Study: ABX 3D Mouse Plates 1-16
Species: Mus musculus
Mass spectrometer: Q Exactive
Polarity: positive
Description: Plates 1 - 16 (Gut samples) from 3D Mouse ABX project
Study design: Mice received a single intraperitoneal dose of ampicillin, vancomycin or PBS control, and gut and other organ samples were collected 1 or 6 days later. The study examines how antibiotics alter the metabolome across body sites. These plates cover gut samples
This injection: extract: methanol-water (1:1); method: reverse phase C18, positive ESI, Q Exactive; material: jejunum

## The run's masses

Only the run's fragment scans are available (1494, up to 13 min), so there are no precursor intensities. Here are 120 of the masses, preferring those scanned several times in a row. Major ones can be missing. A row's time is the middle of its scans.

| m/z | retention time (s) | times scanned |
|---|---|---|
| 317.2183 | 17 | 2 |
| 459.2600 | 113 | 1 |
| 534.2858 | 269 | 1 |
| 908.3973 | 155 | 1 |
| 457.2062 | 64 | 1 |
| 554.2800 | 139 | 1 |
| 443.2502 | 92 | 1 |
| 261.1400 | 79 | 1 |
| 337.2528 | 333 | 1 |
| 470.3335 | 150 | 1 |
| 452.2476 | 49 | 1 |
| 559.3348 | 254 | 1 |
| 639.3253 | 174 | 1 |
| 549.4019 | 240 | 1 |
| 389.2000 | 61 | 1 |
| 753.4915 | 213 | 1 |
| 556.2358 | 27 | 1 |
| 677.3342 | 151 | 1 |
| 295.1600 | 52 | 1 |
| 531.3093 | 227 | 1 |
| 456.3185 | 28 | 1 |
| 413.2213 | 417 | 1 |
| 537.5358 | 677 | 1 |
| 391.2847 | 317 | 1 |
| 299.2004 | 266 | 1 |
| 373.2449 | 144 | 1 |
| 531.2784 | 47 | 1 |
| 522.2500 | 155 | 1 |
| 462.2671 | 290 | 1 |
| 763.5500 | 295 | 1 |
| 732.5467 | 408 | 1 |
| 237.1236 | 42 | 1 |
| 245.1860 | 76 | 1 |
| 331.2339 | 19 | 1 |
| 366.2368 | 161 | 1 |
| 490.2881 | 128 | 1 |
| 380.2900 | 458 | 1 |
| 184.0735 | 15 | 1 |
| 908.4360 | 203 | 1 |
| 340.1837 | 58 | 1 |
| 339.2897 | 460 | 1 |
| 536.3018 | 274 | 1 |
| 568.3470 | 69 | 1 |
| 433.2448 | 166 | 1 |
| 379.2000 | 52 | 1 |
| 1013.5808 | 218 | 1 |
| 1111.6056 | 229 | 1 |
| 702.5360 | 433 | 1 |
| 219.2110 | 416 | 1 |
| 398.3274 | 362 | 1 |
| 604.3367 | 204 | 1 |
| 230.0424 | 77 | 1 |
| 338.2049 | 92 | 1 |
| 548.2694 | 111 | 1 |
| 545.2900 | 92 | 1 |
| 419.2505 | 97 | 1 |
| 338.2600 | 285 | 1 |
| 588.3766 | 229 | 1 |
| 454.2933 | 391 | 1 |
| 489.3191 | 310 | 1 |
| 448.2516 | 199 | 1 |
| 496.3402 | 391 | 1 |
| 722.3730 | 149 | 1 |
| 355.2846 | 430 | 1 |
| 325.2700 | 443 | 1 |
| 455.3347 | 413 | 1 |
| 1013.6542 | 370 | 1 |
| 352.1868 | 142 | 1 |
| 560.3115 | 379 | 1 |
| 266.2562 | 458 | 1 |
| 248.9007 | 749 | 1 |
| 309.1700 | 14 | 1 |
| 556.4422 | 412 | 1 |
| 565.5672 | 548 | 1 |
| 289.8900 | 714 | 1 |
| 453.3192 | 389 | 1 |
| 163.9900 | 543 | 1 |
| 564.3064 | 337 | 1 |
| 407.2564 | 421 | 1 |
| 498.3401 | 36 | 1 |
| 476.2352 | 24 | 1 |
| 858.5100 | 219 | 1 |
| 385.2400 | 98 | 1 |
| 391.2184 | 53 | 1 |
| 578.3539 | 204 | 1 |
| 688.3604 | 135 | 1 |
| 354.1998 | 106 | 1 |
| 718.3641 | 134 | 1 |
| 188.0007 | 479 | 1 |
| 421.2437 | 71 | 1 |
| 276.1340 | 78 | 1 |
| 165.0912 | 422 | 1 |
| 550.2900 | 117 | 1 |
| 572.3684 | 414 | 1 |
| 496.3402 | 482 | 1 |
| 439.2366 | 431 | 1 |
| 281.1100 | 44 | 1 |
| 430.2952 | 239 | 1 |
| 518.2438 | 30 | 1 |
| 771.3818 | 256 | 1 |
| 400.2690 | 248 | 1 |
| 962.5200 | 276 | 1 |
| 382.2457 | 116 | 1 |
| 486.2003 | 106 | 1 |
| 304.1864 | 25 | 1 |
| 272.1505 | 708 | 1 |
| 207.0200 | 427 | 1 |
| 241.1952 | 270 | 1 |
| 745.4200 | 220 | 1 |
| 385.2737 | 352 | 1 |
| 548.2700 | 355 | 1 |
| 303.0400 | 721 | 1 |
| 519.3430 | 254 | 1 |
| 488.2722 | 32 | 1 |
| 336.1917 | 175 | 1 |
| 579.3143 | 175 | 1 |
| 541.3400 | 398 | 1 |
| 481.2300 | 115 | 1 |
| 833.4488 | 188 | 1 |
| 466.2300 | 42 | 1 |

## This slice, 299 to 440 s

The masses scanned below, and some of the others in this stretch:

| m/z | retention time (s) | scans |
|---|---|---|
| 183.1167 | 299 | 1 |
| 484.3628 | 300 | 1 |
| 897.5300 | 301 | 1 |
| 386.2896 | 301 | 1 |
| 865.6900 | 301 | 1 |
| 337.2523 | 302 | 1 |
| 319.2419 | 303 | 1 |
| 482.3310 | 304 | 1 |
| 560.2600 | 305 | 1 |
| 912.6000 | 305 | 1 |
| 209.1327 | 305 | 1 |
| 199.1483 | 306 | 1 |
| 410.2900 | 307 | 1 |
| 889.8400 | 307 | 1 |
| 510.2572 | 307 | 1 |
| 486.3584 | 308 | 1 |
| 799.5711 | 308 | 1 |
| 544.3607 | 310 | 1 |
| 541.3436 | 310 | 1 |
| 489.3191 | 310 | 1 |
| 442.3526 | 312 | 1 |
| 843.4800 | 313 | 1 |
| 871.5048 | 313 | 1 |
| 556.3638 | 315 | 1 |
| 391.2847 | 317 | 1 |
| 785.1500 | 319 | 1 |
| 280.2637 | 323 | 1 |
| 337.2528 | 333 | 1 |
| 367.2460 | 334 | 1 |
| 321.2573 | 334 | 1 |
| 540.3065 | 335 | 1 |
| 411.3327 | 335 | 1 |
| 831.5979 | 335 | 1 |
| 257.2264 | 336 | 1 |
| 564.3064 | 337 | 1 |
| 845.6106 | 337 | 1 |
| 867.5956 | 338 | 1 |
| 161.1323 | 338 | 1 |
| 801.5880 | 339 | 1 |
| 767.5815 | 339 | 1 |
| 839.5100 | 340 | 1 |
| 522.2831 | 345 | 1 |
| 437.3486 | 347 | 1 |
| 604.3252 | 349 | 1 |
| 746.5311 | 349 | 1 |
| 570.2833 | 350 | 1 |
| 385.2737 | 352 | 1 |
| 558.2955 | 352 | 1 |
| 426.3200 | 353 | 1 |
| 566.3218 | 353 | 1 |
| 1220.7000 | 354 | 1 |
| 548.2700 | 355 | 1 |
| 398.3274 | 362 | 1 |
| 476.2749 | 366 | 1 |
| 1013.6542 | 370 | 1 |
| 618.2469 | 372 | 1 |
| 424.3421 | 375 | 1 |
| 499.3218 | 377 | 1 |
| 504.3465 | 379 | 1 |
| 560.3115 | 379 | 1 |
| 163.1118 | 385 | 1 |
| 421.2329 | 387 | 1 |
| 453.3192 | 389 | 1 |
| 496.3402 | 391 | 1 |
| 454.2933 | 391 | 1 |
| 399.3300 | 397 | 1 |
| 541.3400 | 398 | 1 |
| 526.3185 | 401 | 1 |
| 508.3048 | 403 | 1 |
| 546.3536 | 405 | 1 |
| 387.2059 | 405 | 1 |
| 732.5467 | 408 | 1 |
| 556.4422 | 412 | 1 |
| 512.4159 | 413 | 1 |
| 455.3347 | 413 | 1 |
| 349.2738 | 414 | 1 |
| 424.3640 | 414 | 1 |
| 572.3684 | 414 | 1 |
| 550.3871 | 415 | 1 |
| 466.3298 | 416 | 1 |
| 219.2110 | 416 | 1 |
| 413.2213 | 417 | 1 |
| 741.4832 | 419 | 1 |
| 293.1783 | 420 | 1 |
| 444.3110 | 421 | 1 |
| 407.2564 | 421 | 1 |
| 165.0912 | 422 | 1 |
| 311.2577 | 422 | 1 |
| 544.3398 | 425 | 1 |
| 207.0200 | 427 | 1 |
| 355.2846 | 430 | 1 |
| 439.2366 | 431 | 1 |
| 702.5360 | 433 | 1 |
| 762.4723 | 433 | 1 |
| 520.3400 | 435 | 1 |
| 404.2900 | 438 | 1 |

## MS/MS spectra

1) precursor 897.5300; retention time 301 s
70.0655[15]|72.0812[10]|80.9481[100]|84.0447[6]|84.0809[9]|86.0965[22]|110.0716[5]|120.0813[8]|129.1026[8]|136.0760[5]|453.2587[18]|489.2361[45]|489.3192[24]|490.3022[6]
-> Small ions: 136.0760 C8H10NO+, 120.0813 C8H10N+, 110.0716 C5H8N3+, 86.0965 C5H12N+, 84.0809 C5H10N+, 84.0447 C4H6NO+, 72.0812 C4H10N+, 70.0655 C4H8N+. Often a marker: 86.0965 (leucine or isoleucine immonium); isomers are possible.

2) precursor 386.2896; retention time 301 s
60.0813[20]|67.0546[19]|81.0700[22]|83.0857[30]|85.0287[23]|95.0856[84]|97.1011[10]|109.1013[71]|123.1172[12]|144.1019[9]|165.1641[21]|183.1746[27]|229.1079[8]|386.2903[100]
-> Composition C21H40NO5+; not identified further. Estimated probability 1.00.
Peak formulas, by exact mass: 60.0813 C3H10N+; 67.0546 C5H7+; 81.0700 C6H9+; 83.0857 C6H11+; 85.0287 C4H5O2+; 95.0856 C7H11+; 97.1011 C7H13+; 109.1013 C8H13+; 123.1172 C9H15+; 144.1019 C7H14NO2+; 165.1641 C12H21+; 183.1746 C12H23O+; 229.1079 C11H17O5+ (loss of C10H23N); 386.2903 precursor

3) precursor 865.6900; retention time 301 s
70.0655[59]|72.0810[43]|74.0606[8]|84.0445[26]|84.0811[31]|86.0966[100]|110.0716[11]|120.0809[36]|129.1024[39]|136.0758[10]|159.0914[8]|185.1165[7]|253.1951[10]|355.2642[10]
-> Small ions: 159.0914 C10H11N2+, 136.0758 C8H10NO+, 120.0809 C8H10N+, 110.0716 C5H8N3+, 86.0966 C5H12N+, 84.0811 C5H10N+, 84.0445 C4H6NO+, 74.0606 C3H8NO+, 72.0810 C4H10N+, 70.0655 C4H8N+. Often a marker: 120.0809 (phenylalanine immonium), 86.0966 (leucine or isoleucine immonium), 84.0811 (lysine or pipecolate immonium); isomers are possible.

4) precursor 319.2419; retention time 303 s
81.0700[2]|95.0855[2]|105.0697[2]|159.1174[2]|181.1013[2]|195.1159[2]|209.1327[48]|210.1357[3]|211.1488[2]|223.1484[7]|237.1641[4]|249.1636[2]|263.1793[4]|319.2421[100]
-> Tentative composition C24H31+. This scan alone may not settle the call. Estimated probability 0.74.
Peak formulas, by exact mass: 159.1174 C12H15+ (loss of C12H16); 209.1327 C16H17+ (loss of C8H14); 211.1488 C16H19+ (loss of C8H12); 223.1484 C17H19+ (loss of C7H12); 237.1641 C18H21+ (loss of C6H10); 263.1793 C20H23+ (loss of C4H8); 319.2421 precursor

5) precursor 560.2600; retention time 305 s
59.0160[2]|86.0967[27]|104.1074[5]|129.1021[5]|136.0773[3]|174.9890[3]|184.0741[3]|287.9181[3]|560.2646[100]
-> Small ions: 104.1074 C5H14NO+, 86.0967 C5H12N+. Often a marker: 104.1074 (choline); isomers are possible.

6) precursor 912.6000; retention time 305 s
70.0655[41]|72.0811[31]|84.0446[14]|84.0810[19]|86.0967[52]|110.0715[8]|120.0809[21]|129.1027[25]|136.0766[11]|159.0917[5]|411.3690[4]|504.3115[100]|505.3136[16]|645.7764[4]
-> Small ions: 120.0809 C8H10N+, 110.0715 C5H8N3+, 86.0967 C5H12N+, 84.0810 C5H10N+, 84.0446 C4H6NO+, 72.0811 C4H10N+, 70.0655 C4H8N+. Often a marker: 120.0809 (phenylalanine immonium), 86.0967 (leucine or isoleucine immonium), 84.0810 (lysine or pipecolate immonium); isomers are possible.

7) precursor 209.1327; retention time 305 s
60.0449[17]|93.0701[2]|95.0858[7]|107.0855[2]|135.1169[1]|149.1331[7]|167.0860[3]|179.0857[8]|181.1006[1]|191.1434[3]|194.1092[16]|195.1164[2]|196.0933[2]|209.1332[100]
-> Tentative composition C16H17+. This scan alone may not settle the call. Estimated probability 0.83.
Peak formulas, by exact mass: 93.0701 C7H9+ (loss of C9H8); 95.0858 C7H11+ (loss of C9H6); 107.0855 C8H11+ (loss of C8H6); 167.0860 C13H11+ (loss of C3H6); 179.0857 C14H11+ (loss of C2H6); 181.1006 C14H13+ (loss of C2H4); 194.1092 C15H14+•; 195.1164 C15H15+ (loss of CH2); 209.1332 precursor

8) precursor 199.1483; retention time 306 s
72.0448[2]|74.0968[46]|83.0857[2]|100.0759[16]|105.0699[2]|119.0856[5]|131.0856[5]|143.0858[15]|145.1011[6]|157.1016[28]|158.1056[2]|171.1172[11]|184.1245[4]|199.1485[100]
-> Composition C15H19+; not identified further. Estimated probability 1.00.
Peak formulas, by exact mass: 83.0857 C6H11+ (loss of C9H8); 105.0699 C8H9+ (loss of C7H10); 119.0856 C9H11+ (loss of C6H8); 131.0856 C10H11+ (loss of C5H8); 143.0858 C11H11+ (loss of C4H8); 145.1011 C11H13+ (loss of C4H6); 157.1016 C12H13+ (loss of C3H6); 171.1172 C13H15+ (loss of C2H4); 199.1485 precursor

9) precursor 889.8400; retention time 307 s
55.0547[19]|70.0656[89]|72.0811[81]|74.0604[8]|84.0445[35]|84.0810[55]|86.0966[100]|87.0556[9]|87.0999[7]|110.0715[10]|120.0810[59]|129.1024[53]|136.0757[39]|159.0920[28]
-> Small ions: 159.0920 C10H11N2+, 136.0757 C8H10NO+, 120.0810 C8H10N+, 110.0715 C5H8N3+, 87.0556 C3H7N2O+, 86.0966 C5H12N+, 84.0810 C5H10N+, 84.0445 C4H6NO+, 74.0604 C3H8NO+, 72.0811 C4H10N+, 70.0656 C4H8N+, 55.0547 C4H7+. Often a marker: 159.0920 (tryptophan immonium), 136.0757 (tyrosine immonium), 120.0810 (phenylalanine immonium); isomers are possible.

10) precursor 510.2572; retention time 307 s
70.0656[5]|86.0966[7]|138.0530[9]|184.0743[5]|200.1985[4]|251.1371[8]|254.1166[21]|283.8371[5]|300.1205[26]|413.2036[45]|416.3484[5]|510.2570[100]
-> C26H37N3NaO6+; most likely C26H37N3O6 as [M+Na]+. No structure assigned. Estimated probability 0.77.
Peak formulas, by exact mass: 70.0656 C4H8N+; 86.0966 C5H12N+; 138.0530 C5H9NNaO2+; 251.1371 C11H20N2NaO3+; 413.2036 C21H30N2NaO5+ (loss of C5H7NO); 510.2570 precursor

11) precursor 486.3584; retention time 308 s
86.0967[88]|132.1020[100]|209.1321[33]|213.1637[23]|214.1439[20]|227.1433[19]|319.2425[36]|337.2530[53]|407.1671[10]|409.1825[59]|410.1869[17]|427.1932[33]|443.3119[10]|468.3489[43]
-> Likely Leucocholic acid, CC(C)CC(NC(=O)CCC(C)C1CCC2C3C(O)CC4CC(O)CCC4(C)C3CC(O)C12C)C(=O)O or a close isomer (C30H51NO6, [M+H-2H2O]+). Estimated probability 0.84. Class: Steroids and steroid derivatives.
Possible structures for C30H51NO6 [M+H-2H2O]+ (probability): Leucocholic acid, CC(C)CC(NC(=O)CCC(C)C1CCC2C3C(O)CC4CC(O)CCC4(C)C3CC(O)C12C)C(=O)O, p=46%; Ile-CA, CCC(C)C(NC(=O)CCC(C)C1CCC2C3C(O)CC4CC(O)CCC4(C)C3CC(O)C12C)C(=O)O, p=21%; none of these, p=33%
Peak formulas, by exact mass: 86.0967 C5H12N+; 132.1020 C6H14NO2+; 209.1321 C16H17+; 213.1637 C16H21+; 214.1439 C11H20NO3+; 227.1433 C16H19O+; 337.2530 C24H33O+ (loss of C6H15NO3); 468.3489 C30H46NO3+ (loss of H2O)

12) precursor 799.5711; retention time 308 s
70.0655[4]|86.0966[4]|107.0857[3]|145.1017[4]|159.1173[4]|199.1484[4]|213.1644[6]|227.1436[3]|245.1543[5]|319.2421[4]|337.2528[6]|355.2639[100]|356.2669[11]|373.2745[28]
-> Tentative composition C48H79O9+. This ion alone may not settle the call. Estimated probability 0.87.
Peak formulas, by exact mass: 159.1173 C12H15+; 199.1484 C15H19+; 213.1644 C16H21+; 245.1543 C16H21O2+; 319.2421 C24H31+; 337.2528 C24H33O+; 355.2639 C24H35O2+; 373.2745 C24H37O3+

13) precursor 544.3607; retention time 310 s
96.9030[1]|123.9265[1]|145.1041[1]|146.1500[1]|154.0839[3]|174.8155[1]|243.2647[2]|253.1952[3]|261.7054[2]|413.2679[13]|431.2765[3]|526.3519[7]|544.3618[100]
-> C30H51NNaO6+; most likely C30H51NO6 as [M+Na]+. No structure assigned. Estimated probability 0.94. Class: Steroids and steroid derivatives.
Possible structures for C30H51NO6 [M+Na]+ (probability): Leucocholic acid, CC(C)CC(NC(=O)CCC(C)C1CCC2C3C(O)CC4CC(O)CCC4(C)C3CC(O)C12C)C(=O)O, p=22%; CCC(C)C(NC(=O)CCC(C)C1C(O)CC2C3C(O)CC4CC(O)CCC4(C)C3CCC21C)C(=O)O (in silico), p=5%; Ile-CA, CCC(C)C(NC(=O)CCC(C)C1CCC2C3C(O)CC4CC(O)CCC4(C)C3CC(O)C12C)C(=O)O, p=4%; none of these, p=69%
Peak formulas, by exact mass: 154.0839 C6H13NNaO2+; 253.1952 C19H25+; 413.2679 C24H38NaO4+ (loss of C6H13NO2); 431.2765 C24H40NaO5+ (loss of C6H11NO); 526.3519 C30H49NNaO5+ (loss of H2O); 544.3618 precursor

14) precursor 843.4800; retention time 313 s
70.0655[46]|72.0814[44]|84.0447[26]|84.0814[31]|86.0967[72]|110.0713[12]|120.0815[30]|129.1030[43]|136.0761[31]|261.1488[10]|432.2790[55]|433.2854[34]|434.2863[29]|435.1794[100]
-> Small ions: 136.0761 C8H10NO+, 120.0815 C8H10N+, 110.0713 C5H8N3+, 86.0967 C5H12N+, 84.0814 C5H10N+, 84.0447 C4H6NO+, 72.0814 C4H10N+, 70.0655 C4H8N+. Often a marker: 136.0761 (tyrosine immonium), 120.0815 (phenylalanine immonium), 86.0967 (leucine or isoleucine immonium); isomers are possible.

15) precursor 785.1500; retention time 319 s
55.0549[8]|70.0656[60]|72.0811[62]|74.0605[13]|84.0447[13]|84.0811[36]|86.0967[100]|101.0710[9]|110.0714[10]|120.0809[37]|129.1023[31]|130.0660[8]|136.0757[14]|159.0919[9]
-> Small ions: 159.0919 C10H11N2+, 136.0757 C8H10NO+, 120.0809 C8H10N+, 110.0714 C5H8N3+, 101.0710 C4H9N2O+, 86.0967 C5H12N+, 84.0811 C5H10N+, 84.0447 C4H6NO+, 74.0605 C3H8NO+, 72.0811 C4H10N+, 70.0656 C4H8N+, 55.0549 C4H7+. Often a marker: 120.0809 (phenylalanine immonium), 86.0967 (leucine or isoleucine immonium), 84.0811 (lysine or pipecolate immonium); isomers are possible.

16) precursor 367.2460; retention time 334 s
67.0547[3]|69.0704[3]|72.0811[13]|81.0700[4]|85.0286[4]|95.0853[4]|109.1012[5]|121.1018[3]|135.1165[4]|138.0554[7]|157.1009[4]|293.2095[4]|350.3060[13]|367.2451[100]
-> Tentative composition C19H36NaO5+. This ion alone may not settle the call.

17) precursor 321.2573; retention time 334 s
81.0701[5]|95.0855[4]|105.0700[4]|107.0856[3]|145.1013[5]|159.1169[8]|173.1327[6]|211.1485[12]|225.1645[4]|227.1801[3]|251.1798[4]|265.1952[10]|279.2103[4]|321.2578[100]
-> Tentative composition C24H33+. This scan alone may not settle the call. Estimated probability 0.85.
Possible structures for C24H36O2 [M+H-2H2O]+ (probability): CC12CCC(O)CC1=CC(O)C1C2CCC2(C)C(C3=CCCC3)CCC12, p=26%; CC#CC(C)(O)C1CCC2C3CC=C4CC(O)CCC4(C)C3CCC21C, p=5%; CC12CCC(C3=CCCC3)CC1=CC(O)C1C2CCC2(C)C(O)CCC12, p=5%; C=CCC1(O)CC2C3CC=C4CC(O)CCC4(C)C3CCC2(C)C1=CC, p=3%; none of these, p=61%
Peak formulas, by exact mass: 81.0701 C6H9+; 95.0855 C7H11+; 105.0700 C8H9+; 107.0856 C8H11+; 145.1013 C11H13+ (loss of C13H20); 159.1169 C12H15+ (loss of C12H18); 173.1327 C13H17+ (loss of C11H16); 211.1485 C16H19+ (loss of C8H14); 225.1645 C17H21+ (loss of C7H12); 227.1801 C17H23+ (loss of C7H10); 251.1798 C19H23+ (loss of C5H10); 265.1952 C20H25+ (loss of C4H8); 279.2103 C21H27+ (loss of C3H6); 321.2578 precursor

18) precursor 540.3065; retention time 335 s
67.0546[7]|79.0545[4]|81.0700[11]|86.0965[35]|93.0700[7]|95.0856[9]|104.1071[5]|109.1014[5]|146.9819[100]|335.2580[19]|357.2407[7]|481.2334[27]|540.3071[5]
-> A weak lead: LPC 18:3, C26H48NO7P, [M+Na]+. Estimated probability 0.64.
Peak formulas, by exact mass: 67.0546 C5H7+; 79.0545 C6H7+; 81.0700 C6H9+; 86.0965 C5H12N+; 93.0700 C7H9+; 95.0856 C7H11+; 104.1071 C5H14NO+; 109.1014 C8H13+; 146.9819 C2H5NaO4P+; 335.2580 C21H35O3+; 481.2334 C23H39NaO7P+ (loss of C3H9N); 540.3071 precursor

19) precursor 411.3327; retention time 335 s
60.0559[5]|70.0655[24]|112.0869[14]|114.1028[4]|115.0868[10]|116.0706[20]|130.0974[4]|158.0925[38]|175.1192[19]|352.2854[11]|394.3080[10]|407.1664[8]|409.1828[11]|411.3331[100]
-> C22H43N4O3+; most likely C22H42N4O3 as [M+H]+. No structure assigned. Estimated probability 0.90. Class: Carboxylic acids and derivatives. This scan alone may not settle the call.
Peak formulas, by exact mass: 70.0655 C4H8N+; 112.0869 C5H10N3+; 114.1028 C5H12N3+; 115.0868 C5H11N2O+; 116.0706 C5H10NO2+; 130.0974 C5H12N3O+; 158.0925 C6H12N3O2+; 175.1192 C6H15N4O2+; 352.2854 C21H38NO3+ (loss of CH5N3); 394.3080 C22H40N3O3+ (loss of NH3); 411.3331 precursor

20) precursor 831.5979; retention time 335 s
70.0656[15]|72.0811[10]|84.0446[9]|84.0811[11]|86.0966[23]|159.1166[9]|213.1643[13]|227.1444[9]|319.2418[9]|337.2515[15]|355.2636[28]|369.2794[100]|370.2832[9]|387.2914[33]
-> Small ions: 159.1166 C12H15+, 86.0966 C5H12N+, 84.0811 C5H10N+, 84.0446 C4H6NO+, 72.0811 C4H10N+, 70.0656 C4H8N+. Often a marker: 86.0966 (leucine or isoleucine immonium), 70.0656 (proline immonium); isomers are possible.

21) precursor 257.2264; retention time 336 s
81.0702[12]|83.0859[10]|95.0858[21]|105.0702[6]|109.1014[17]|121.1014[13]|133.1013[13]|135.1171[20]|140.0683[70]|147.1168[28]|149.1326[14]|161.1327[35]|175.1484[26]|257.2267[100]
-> Composition C19H29+; not identified further. Estimated probability 1.00.
Possible structures (probability): Androstane-3,17-diol, CC12CCC3C(CCC4CC(O)CCC43C)C1CCC2O as [M+H-2H2O]+, p=16%; CC12CCCC1C1CC=C3CC(O)CCC3(C)C1CC2 as [M+H-H2O]+, p=9%; CC12CCCC=C1CCC1C2CCC2(C)C(O)CCC12 as [M+H-H2O]+, p=9%; none of these, p=66%
Peak formulas, by exact mass: 81.0702 C6H9+ (loss of C13H20); 83.0859 C6H11+ (loss of C13H18); 95.0858 C7H11+ (loss of C12H18); 105.0702 C8H9+ (loss of C11H20); 109.1014 C8H13+ (loss of C11H16); 121.1014 C9H13+ (loss of C10H16); 133.1013 C10H13+ (loss of C9H16); 135.1171 C10H15+ (loss of C9H14); 147.1168 C11H15+ (loss of C8H14); 149.1326 C11H17+ (loss of C8H12); 161.1327 C12H17+ (loss of C7H12); 175.1484 C13H19+ (loss of C6H10); 257.2267 precursor

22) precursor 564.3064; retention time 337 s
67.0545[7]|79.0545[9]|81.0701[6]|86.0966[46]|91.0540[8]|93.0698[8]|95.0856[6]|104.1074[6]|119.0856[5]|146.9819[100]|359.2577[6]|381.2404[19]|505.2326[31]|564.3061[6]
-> Probably LPC 20:5, C28H48NO7P, as [M+Na]+. Estimated probability 0.81.
Peak formulas, by exact mass: 67.0545 C5H7+; 79.0545 C6H7+; 81.0701 C6H9+; 86.0966 C5H12N+; 91.0540 C7H7+; 93.0698 C7H9+; 95.0856 C7H11+; 104.1074 C5H14NO+; 119.0856 C9H11+; 146.9819 C2H5NaO4P+; 359.2577 C23H35O3+; 505.2326 C25H39NaO7P+ (loss of C3H9N); 564.3061 precursor

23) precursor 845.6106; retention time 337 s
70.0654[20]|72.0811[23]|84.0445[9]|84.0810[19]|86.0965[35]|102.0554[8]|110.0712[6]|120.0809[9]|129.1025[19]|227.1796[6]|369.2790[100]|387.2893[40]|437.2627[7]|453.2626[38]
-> Small ions: 120.0809 C8H10N+, 110.0712 C5H8N3+, 102.0554 C4H8NO2+, 86.0965 C5H12N+, 84.0810 C5H10N+, 84.0445 C4H6NO+, 72.0811 C4H10N+, 70.0654 C4H8N+. Often a marker: 86.0965 (leucine or isoleucine immonium), 84.0810 (lysine or pipecolate immonium), 70.0654 (proline immonium); isomers are possible.

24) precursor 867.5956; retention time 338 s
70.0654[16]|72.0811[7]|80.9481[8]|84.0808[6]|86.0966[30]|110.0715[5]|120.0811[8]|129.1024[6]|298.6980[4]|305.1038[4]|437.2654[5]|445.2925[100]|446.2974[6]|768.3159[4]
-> Small ions: 120.0811 C8H10N+, 86.0966 C5H12N+, 84.0808 C5H10N+, 72.0811 C4H10N+, 70.0654 C4H8N+. Often a marker: 86.0966 (leucine or isoleucine immonium), 70.0654 (proline immonium); isomers are possible.

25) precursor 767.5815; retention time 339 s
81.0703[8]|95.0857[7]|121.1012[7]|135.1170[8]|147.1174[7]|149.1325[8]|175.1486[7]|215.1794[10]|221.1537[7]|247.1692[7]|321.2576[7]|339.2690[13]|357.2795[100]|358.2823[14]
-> Tentatively CC(CCC(=O)OC1CCC2(C)C(CCC3C2CC(O)C2(C)C(C(C)CCC(=O)O)CCC32)C1)C1CCC2C3CCC4CC(O)CCC4(C)C3CC(O)C12C or a related isomer (C48H78O7, [M+H]+). Estimated probability 0.51. Class: Steroids and steroid derivatives.
Peak formulas, by exact mass: 81.0703 C6H9+; 95.0857 C7H11+; 121.1012 C9H13+; 135.1170 C10H15+; 147.1174 C11H15+; 149.1325 C11H17+; 175.1486 C13H19+; 215.1794 C16H23+; 221.1537 C14H21O2+; 247.1692 C16H23O2+; 321.2576 C24H33+; 339.2690 C24H35O+; 357.2795 C24H37O2+

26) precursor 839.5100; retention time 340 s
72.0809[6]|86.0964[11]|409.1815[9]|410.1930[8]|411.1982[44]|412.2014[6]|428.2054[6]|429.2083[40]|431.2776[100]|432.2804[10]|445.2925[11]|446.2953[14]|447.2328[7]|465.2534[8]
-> Small ions: 86.0964 C5H12N+, 72.0809 C4H10N+.

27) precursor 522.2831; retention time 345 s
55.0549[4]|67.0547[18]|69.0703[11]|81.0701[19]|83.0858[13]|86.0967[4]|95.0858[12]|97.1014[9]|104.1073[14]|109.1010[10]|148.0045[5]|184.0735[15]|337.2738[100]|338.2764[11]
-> A weak lead: LPS 18:2, C24H44NO9P, [M+H]+. Estimated probability 0.51.
Peak formulas, by exact mass: 67.0547 C5H7+; 69.0703 C5H9+; 81.0701 C6H9+; 83.0858 C6H11+; 86.0967 C5H12N+; 95.0858 C7H11+; 97.1014 C7H13+; 104.1073 C5H14NO+; 109.1010 C8H13+; 184.0735 C5H15NO4P+; 337.2738 C21H37O3+ (loss of C3H8NO6P)

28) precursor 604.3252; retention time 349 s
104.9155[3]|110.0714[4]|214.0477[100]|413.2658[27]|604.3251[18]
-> C34H47NNaO7+; most likely C34H47NO7 as [M+Na]+. No structure assigned. This scan alone may not settle the call. Estimated probability 0.77.
Possible structures for C34H47NO7 [M+Na]+ (probability): CC(CCC(=O)O)C1CCC2C3C(O)CC4CC(OC(=O)CC5C(=O)Nc6ccccc65)CCC4(C)C3CC(O)C12C (in silico), p=12%; none of these, p=88%
Peak formulas, by exact mass: 214.0477 C10H9NNaO3+; 413.2658 C24H38NaO4+ (loss of C10H9NO3); 604.3251 precursor

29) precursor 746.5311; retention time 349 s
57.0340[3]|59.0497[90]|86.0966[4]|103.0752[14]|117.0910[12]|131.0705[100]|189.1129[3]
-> Small ions: 131.0705 C6H11O3+, 117.0910 C6H13O2+, 103.0752 C5H11O2+, 59.0497 C3H7O+. Formula candidates: C40H77NO9P+ 0.29.

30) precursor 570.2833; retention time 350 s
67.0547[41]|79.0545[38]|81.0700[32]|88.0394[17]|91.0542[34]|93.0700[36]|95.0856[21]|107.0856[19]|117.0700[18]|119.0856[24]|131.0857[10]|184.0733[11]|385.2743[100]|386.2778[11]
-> Probably LPS 22:6, C28H44NO9P, as [M+H]+. Estimated probability 0.86.
Peak formulas, by exact mass: 67.0547 C5H7+; 79.0545 C6H7+; 81.0700 C6H9+; 88.0394 C3H6NO2+; 91.0542 C7H7+; 93.0700 C7H9+; 95.0856 C7H11+; 107.0856 C8H11+; 117.0700 C9H9+; 119.0856 C9H11+; 131.0857 C10H11+; 184.0733 C5H15NO4P+; 385.2743 C25H37O3+ (loss of C3H8NO6P)

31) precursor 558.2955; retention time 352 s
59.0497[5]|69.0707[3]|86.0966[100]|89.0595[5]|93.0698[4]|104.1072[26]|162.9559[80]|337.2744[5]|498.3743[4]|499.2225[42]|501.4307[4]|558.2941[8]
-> C26H50KNO7P+; most likely C26H50NO7P as [M+K]+. No structure assigned. Estimated probability 0.74.
Peak formulas, by exact mass: 59.0497 C3H7O+; 86.0966 C5H12N+; 104.1072 C5H14NO+; 162.9559 C2H5KO4P+; 337.2744 C21H37O3+; 499.2225 C23H41KO7P+ (loss of C3H9N); 558.2941 precursor

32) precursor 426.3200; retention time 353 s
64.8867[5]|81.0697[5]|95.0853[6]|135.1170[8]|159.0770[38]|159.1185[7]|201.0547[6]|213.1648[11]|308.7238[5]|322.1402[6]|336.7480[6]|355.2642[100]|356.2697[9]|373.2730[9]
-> Tentatively cholic acid, CC(CCC(=O)O)C1CCC2C3C(O)CC4CC(O)CCC4(C)C3CC(O)C12C or a related isomer (C24H40O5, [M+NH4]+). Estimated probability 0.56. Class: Steroids and steroid derivatives.
Peak formulas, by exact mass: 81.0697 C6H9+; 95.0853 C7H11+; 135.1170 C10H15+; 213.1648 C16H21+; 355.2642 C24H35O2+; 373.2730 C24H37O3+ (loss of 2 H2O + NH3)

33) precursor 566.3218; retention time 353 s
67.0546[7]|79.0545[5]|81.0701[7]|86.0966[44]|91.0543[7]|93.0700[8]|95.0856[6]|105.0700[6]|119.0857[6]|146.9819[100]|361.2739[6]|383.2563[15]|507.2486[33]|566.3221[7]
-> C28H50NNaO7P+; most likely C28H50NO7P as [M+Na]+. No structure assigned. Estimated probability 0.98. Class: Glycerophospholipids.
Peak formulas, by exact mass: 67.0546 C5H7+; 79.0545 C6H7+; 81.0701 C6H9+; 86.0966 C5H12N+; 91.0543 C7H7+; 93.0700 C7H9+; 95.0856 C7H11+; 105.0700 C8H9+; 119.0857 C9H11+; 146.9819 C2H5NaO4P+; 361.2739 C23H37O3+; 507.2486 C25H41NaO7P+ (loss of C3H9N); 566.3221 precursor

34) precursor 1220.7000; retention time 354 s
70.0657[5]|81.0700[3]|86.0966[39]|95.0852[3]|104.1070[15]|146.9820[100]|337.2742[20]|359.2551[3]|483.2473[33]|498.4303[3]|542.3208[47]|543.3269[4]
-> Small ions: 104.1070 C5H14NO+, 86.0966 C5H12N+, 70.0657 C4H8N+. Often a marker: 104.1070 (choline), 86.0966 (leucine or isoleucine immonium); isomers are possible.

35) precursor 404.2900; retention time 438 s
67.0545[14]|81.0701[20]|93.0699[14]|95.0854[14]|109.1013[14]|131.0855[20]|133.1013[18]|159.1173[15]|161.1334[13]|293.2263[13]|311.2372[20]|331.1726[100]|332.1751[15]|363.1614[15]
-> Small ions: 159.1173 C12H15+, 133.1013 C10H13+, 131.0855 C10H11+, 109.1013 C8H13+, 95.0854 C7H11+, 93.0699 C7H9+, 81.0701 C6H9+, 67.0545 C5H7+.

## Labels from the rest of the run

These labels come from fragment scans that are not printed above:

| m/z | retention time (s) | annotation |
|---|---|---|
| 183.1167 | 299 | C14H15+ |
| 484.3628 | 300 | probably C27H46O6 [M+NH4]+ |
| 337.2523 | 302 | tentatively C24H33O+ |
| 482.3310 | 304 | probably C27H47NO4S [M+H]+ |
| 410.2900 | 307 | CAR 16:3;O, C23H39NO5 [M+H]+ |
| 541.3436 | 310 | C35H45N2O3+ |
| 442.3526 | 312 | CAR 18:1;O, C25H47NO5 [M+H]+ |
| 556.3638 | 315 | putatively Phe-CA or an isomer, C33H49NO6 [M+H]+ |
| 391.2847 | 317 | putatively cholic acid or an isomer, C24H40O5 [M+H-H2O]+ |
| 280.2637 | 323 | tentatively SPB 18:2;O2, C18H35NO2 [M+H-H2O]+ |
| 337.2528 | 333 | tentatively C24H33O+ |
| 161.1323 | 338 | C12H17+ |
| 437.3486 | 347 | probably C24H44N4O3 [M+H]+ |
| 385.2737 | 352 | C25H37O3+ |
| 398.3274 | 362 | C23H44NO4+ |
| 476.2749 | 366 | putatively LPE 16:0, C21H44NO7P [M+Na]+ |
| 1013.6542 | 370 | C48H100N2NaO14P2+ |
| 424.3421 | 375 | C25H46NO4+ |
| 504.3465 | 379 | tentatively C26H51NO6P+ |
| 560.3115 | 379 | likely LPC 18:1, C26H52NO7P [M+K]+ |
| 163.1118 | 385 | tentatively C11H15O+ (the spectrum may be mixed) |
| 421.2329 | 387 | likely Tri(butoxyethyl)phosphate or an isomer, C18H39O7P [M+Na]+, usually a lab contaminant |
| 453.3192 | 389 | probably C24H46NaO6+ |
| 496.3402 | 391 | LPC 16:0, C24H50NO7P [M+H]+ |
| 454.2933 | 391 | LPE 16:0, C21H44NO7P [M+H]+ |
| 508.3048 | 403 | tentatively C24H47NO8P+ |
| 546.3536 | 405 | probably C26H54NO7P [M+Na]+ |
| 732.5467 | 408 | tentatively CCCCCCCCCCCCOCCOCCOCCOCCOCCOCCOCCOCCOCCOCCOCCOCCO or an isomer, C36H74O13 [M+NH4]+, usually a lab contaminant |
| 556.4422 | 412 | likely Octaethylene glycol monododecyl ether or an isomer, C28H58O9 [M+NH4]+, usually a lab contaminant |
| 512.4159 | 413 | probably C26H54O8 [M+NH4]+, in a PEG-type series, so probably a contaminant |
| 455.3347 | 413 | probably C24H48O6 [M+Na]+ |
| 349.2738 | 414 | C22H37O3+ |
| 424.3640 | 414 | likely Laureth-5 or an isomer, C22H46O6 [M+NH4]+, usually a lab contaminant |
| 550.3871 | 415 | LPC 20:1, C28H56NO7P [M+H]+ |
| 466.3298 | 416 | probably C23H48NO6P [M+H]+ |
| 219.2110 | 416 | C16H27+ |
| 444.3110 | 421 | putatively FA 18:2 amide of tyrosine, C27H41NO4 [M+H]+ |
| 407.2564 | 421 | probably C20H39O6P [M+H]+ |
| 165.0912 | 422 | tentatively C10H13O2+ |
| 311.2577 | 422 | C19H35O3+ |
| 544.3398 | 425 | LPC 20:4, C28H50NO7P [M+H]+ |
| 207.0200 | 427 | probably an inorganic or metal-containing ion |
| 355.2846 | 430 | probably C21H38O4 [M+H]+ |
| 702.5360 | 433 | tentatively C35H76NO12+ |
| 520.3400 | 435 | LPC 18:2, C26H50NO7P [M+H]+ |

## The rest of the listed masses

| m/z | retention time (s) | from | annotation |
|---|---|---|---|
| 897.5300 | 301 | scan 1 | unlabelled |
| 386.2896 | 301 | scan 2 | C21H40NO5+ |
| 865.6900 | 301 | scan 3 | unlabelled |
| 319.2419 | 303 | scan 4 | tentatively C24H31+ |
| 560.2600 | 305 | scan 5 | unlabelled |
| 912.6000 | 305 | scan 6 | unlabelled |
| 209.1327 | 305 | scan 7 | tentatively C16H17+ |
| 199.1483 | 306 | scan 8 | C15H19+ |
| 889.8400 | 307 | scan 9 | unlabelled |
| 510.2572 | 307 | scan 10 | probably C26H37N3O6 [M+Na]+ |
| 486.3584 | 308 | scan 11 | likely Leucocholic acid or an isomer, C30H51NO6 [M+H-2H2O]+ |
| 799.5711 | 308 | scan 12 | tentatively C48H79O9+ |
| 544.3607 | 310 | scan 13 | probably C30H51NO6 [M+Na]+ |
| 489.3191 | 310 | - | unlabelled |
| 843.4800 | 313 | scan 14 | unlabelled |
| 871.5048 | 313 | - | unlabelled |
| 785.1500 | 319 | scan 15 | unlabelled |
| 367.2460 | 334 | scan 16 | tentatively C19H36NaO5+ |
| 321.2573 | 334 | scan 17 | tentatively C24H33+ |
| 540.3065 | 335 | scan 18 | tentatively LPC 18:3, C26H48NO7P [M+Na]+ |
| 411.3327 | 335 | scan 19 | probably C22H42N4O3 [M+H]+ |
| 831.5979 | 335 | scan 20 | unlabelled |
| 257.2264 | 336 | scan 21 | C19H29+ |
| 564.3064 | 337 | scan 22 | likely LPC 20:5, C28H48NO7P [M+Na]+ |
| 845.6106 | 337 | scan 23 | unlabelled |
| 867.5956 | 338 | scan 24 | unlabelled |
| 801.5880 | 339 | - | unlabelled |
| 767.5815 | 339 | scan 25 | tentatively CC(CCC(=O)OC1CCC2(C)C(CCC3C2CC(O)C2(C)C(C(C)CCC(=O)O)CCC32)C1)C1CCC2C3CCC4CC(O)CCC4(C)C3CC(O)C12C or an isomer, C48H78O7 [M+H]+ |
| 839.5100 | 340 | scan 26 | unlabelled |
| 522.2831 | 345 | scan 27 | tentatively LPS 18:2, C24H44NO9P [M+H]+ |
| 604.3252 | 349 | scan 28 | probably C34H47NO7 [M+Na]+ |
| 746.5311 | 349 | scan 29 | unlabelled |
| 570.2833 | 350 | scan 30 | likely LPS 22:6, C28H44NO9P [M+H]+ |
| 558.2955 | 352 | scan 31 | probably C26H50NO7P [M+K]+ |
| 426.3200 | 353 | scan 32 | tentatively cholic acid or an isomer, C24H40O5 [M+NH4]+ |
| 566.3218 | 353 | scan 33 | probably C28H50NO7P [M+Na]+ |
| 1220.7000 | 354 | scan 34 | unlabelled |
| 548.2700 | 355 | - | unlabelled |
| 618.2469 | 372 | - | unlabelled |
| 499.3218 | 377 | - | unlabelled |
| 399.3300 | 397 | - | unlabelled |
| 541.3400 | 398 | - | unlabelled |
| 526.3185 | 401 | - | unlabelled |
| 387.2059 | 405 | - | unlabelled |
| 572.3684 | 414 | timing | probably [M+Na]+ of the molecule that gives 550.3871 (LPC 20:1) |
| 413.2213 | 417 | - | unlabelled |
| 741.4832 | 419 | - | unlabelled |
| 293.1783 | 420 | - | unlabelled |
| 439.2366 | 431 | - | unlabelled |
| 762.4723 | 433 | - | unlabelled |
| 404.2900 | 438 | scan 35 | unlabelled |

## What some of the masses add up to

- At 415 s, 2 masses probably come from one molecule, LPC 20:1 (C28H56NO7P): 550.3871 [M+H]+ and 572.3684 [M+Na]+.